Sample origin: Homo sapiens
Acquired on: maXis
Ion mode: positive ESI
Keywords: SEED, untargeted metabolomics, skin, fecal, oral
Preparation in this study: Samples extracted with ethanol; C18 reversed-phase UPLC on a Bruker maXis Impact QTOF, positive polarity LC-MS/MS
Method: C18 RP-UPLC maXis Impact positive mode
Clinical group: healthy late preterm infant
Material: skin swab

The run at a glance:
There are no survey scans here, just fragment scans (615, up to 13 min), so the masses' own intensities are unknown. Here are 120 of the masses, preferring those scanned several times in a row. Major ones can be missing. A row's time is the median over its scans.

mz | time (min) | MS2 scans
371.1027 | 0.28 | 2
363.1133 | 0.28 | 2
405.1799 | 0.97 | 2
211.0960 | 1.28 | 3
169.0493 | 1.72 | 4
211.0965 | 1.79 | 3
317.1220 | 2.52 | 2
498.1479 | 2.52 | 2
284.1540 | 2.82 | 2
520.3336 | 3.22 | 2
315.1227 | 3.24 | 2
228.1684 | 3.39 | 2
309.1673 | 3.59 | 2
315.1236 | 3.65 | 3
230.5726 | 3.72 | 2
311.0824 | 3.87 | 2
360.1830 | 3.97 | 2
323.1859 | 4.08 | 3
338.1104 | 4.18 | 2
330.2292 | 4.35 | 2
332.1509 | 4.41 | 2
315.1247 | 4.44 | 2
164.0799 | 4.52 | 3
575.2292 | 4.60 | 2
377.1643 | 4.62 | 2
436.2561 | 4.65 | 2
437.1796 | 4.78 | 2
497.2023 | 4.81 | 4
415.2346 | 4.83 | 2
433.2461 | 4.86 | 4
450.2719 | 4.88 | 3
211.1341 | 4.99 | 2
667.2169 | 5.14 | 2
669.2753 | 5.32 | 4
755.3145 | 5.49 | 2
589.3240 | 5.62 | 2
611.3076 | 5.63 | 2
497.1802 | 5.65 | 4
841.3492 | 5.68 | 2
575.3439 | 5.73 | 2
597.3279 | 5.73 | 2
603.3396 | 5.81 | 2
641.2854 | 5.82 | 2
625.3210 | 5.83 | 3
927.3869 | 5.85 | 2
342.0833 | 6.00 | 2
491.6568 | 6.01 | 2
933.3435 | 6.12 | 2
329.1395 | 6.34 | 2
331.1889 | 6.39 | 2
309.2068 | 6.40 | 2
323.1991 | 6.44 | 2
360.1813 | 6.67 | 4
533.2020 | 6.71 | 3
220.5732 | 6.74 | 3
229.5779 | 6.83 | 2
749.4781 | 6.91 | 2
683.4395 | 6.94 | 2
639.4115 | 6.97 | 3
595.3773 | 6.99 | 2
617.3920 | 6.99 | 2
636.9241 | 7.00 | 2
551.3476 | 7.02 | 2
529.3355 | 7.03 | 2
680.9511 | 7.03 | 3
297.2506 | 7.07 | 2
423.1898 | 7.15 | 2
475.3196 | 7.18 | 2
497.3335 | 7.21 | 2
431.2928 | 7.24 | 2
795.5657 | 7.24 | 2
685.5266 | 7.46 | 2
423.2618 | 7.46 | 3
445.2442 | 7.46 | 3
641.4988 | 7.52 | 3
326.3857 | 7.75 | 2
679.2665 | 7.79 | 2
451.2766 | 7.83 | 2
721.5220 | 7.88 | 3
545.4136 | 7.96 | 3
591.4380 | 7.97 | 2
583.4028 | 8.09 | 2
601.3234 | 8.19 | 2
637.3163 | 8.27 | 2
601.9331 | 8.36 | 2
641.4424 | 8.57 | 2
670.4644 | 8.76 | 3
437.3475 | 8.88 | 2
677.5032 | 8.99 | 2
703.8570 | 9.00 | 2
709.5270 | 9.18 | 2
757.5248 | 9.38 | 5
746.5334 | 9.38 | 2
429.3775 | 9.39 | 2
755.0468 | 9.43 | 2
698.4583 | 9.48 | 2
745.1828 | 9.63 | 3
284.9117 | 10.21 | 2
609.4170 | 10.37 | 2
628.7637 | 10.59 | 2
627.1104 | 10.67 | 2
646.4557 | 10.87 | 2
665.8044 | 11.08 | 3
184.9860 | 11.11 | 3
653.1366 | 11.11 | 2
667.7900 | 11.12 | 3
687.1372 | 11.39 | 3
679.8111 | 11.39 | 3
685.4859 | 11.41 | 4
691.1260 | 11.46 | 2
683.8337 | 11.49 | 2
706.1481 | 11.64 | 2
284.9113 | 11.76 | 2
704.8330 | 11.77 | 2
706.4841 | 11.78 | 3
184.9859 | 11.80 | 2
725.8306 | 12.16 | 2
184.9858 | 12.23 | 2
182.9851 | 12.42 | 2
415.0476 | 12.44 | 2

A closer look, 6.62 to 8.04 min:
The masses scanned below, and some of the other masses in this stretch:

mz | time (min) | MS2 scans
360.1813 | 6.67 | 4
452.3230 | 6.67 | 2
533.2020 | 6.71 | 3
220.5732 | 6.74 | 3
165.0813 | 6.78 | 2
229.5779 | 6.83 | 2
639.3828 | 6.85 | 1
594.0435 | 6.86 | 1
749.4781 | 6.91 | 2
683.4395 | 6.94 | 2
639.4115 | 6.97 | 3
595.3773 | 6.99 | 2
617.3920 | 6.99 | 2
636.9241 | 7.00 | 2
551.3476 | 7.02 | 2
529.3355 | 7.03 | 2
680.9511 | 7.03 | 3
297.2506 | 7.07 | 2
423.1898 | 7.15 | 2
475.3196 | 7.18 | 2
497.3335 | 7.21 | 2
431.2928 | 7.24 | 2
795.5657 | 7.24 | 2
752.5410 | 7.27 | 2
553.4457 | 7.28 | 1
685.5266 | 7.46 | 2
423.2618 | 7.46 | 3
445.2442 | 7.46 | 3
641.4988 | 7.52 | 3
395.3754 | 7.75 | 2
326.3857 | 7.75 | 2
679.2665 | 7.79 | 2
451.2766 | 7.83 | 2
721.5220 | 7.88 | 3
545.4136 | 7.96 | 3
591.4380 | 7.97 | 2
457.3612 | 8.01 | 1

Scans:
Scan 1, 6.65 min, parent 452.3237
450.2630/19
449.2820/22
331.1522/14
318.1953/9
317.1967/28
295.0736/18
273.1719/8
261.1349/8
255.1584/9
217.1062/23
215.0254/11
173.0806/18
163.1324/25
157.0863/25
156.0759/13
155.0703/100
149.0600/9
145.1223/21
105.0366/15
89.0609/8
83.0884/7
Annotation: [M+NH4]+ of C22H42O8; best candidate, uncertain: Bis[2-(2-butoxyethoxy)ethyl] hexandioate, CCCCOCCOCCOC(=O)CCCCC(=O)OCCOCCOCCCC.
Annotated peaks:
- 217.1062 C10H17O5+
- 173.0806 C8H13O4+
- 163.1324 C8H19O3+
- 157.0863 C8H13O3+
- 155.0703 C8H11O3+
- 149.0600 C9H9O2+
- 145.1223 C8H17O2+
- 89.0609 C4H9O2+
Chance of each structure for C22H42O8 [M+NH4]+:
- Bis[2-(2-butoxyethoxy)ethyl] hexandioate, CCCCOCCOCCOC(=O)CCCCC(=O)OCCOCCOCCCC (0.65)
- bis[2-[2-(2-methylpropoxy)ethoxy]ethyl] hexanedioate, CC(C)COCCOCCOC(=O)CCCCC(=O)OCCOCCOCC(C)C (0.05)
- other (0.30)

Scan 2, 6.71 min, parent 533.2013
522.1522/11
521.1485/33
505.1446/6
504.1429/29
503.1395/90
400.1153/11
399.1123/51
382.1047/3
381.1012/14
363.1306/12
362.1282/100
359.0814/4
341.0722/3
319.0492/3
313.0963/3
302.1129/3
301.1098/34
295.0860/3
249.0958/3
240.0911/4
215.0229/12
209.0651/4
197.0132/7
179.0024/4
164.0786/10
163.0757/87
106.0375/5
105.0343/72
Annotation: Tentative composition C26H26FN8O4+. This spectrum alone may not be enough to confirm it.
Chance of each structure for C26H25FN8O4 [M+H]+:
- C#CCN(Cc1cc2c(=O)[nH]c(C)nc2cc1C)c1ccc(C(=O)NC(CCc2nn[nH]n2)C(=O)O)c(F)c1 (0.50)
- other (0.50)

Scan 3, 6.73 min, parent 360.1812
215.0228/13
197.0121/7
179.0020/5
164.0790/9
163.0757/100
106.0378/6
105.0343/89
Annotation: [M+NH4]+ of C20H22O5; best candidate, uncertain: Di(propylene glycol) dibenzoate, CC(COCC(C)OC(=O)c1ccccc1)OC(=O)c1ccccc1. Class: Benzene and substituted derivatives.
Annotated peaks:
- 163.0757 C10H11O2+ (loss of C10H15NO3)
- 105.0343 C7H5O+
Chance of each structure for C20H22O5 [M+NH4]+:
- Di(propylene glycol) dibenzoate, CC(COCC(C)OC(=O)c1ccccc1)OC(=O)c1ccccc1 (0.62)
- 2-(2-benzoyloxypropoxy)propyl benzoate, CC(COC(=O)c1ccccc1)OCC(C)OC(=O)c1ccccc1 (0.14)
- 2-(1-benzoyloxypropan-2-yloxy)propyl benzoate, CC(COC(=O)c1ccccc1)OC(C)COC(=O)c1ccccc1 (0.06)
- 3-(3-benzoyloxypropoxy)propyl benzoate, O=C(OCCCOCCCOC(=O)c1ccccc1)c1ccccc1 (0.04)
- other (0.14)

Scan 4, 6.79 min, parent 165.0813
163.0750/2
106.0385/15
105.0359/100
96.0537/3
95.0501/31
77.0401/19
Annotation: Tentative composition C10H11O2+. What was isolated is the M+2 isotope of that ion.

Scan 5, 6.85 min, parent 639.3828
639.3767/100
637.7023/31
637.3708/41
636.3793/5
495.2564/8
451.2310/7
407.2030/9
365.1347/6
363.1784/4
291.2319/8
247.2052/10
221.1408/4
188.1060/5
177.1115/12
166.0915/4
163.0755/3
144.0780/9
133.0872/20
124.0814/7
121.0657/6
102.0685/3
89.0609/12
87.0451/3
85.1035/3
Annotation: By mass alone: 89.0609 C4H9O2+, 87.0451 C4H7O2+. Possible markers: 89.0609 (polyethylene glycol unit). No formula scored well. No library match.

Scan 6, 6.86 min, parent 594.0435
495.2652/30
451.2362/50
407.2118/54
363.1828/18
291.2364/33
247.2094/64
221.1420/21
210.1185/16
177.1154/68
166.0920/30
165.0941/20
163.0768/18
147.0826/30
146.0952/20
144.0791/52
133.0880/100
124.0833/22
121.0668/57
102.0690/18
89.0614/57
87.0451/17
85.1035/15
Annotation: By mass alone: 89.0614 C4H9O2+, 87.0451 C4H7O2+. Possible markers: 89.0614 (polyethylene glycol unit). No formula scored well. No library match.

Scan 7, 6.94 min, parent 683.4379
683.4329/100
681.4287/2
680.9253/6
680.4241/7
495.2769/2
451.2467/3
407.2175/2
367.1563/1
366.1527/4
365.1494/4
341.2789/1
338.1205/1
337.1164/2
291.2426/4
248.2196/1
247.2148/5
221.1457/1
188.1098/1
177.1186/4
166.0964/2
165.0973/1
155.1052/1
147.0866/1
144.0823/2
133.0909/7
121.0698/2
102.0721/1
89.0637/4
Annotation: Tentative composition C35H64NaO11+. This scan alone may not settle the call.

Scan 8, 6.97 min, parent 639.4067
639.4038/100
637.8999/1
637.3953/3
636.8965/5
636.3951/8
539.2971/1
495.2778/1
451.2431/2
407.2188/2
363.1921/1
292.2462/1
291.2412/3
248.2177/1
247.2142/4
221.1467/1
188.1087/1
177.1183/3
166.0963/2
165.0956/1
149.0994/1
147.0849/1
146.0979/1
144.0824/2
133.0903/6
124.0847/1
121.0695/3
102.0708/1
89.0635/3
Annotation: Tentative composition C33H60NaO10+. This scan alone may not settle the call.

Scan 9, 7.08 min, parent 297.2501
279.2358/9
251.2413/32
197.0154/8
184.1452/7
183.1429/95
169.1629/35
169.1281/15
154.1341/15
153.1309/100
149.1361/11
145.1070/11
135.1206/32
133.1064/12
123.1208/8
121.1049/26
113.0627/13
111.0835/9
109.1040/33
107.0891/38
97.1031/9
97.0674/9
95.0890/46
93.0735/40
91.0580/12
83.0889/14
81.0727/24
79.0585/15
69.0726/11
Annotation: By mass alone: 97.1031 C7H13+. No formula scored well. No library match.

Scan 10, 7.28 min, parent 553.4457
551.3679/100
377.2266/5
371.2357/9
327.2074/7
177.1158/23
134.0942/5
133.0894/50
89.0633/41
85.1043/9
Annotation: Tentative composition C28H61N2O8+. Another ion of the same compound would help confirm this. Some main peaks are unassigned, so the spectrum may be mixed.

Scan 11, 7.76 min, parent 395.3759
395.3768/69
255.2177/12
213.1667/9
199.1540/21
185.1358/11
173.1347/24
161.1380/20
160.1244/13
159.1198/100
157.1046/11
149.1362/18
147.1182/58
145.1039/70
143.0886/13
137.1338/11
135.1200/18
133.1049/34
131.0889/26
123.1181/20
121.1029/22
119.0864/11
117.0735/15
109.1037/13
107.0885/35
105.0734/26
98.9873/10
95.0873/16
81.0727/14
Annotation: By mass alone: 137.1338 C10H17+, 123.1181 C9H15+, 121.1029 C9H13+, 95.0873 C7H11+. No formula scored well. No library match.

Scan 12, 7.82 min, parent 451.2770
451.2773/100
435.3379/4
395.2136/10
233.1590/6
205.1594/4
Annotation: Tentative composition C27H40NaO4+. Another ion of the same compound would help confirm this.

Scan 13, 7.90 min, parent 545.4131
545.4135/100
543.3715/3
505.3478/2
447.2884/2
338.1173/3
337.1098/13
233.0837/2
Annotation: Tentative composition C32H58NaO5+. Another ion of the same compound would help confirm this.

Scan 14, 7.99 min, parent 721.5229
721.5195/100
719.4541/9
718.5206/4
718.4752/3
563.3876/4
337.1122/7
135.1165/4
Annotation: Tentative composition C40H74NaO9+. Another ion of the same compound would help confirm this.

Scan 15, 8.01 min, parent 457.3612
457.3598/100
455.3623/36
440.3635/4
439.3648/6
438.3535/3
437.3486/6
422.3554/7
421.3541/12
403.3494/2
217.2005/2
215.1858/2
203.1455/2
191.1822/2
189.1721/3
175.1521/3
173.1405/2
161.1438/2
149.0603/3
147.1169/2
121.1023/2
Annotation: Tentative composition C30H47O3+. What was isolated is the M+2 isotope of that ion.

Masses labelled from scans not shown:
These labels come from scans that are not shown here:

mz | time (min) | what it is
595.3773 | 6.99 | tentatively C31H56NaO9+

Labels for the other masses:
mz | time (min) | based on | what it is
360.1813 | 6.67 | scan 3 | tentatively Di(propylene glycol) dibenzoate, C20H22O5 [M+NH4]+, usually a lab contaminant
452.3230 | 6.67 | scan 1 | tentatively Bis[2-(2-butoxyethoxy)ethyl] hexandioate, C22H42O8 [M+NH4]+, usually a lab contaminant
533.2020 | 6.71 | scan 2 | tentatively C26H26FN8O4+
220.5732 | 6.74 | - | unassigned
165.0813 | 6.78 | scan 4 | perhaps an isotope peak of C10H11O2+
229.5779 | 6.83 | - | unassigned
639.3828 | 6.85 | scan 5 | unassigned
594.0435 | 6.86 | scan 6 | unassigned
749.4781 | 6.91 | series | probably a PEG-type polymer or detergent, one of a series 44.026 Da apart in neutral mass
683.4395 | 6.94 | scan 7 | tentatively C35H64NaO11+, in a PEG-type series, so probably a contaminant
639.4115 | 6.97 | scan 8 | tentatively C33H60NaO10+
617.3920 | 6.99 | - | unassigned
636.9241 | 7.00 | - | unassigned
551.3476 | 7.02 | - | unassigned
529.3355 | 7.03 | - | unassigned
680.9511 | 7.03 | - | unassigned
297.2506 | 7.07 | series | probably a PEG-type polymer or detergent, one of a series 44.026 Da apart in neutral mass
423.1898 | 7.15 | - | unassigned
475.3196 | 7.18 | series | probably a PEG-type polymer or detergent, one of a series 44.026 Da apart in neutral mass
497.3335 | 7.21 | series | probably a PEG-type polymer or detergent, one of a series 44.026 Da apart in neutral mass
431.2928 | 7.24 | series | probably a PEG-type polymer or detergent, one of a series 44.026 Da apart in neutral mass
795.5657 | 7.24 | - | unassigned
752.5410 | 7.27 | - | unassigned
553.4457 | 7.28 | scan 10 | tentatively C28H61N2O8+ (the spectrum may be mixed)
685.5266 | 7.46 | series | probably a PEG-type polymer or detergent, one of a series 44.026 Da apart in neutral mass
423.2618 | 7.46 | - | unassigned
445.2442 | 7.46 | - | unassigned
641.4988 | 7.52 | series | probably a PEG-type polymer or detergent, one of a series 44.026 Da apart in neutral mass
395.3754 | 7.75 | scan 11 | unassigned
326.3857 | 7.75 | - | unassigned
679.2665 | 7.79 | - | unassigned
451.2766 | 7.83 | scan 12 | tentatively C27H40NaO4+
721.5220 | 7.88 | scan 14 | tentatively C40H74NaO9+
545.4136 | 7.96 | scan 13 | tentatively C32H58NaO5+
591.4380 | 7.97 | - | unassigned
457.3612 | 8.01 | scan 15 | perhaps an isotope peak of C30H47O3+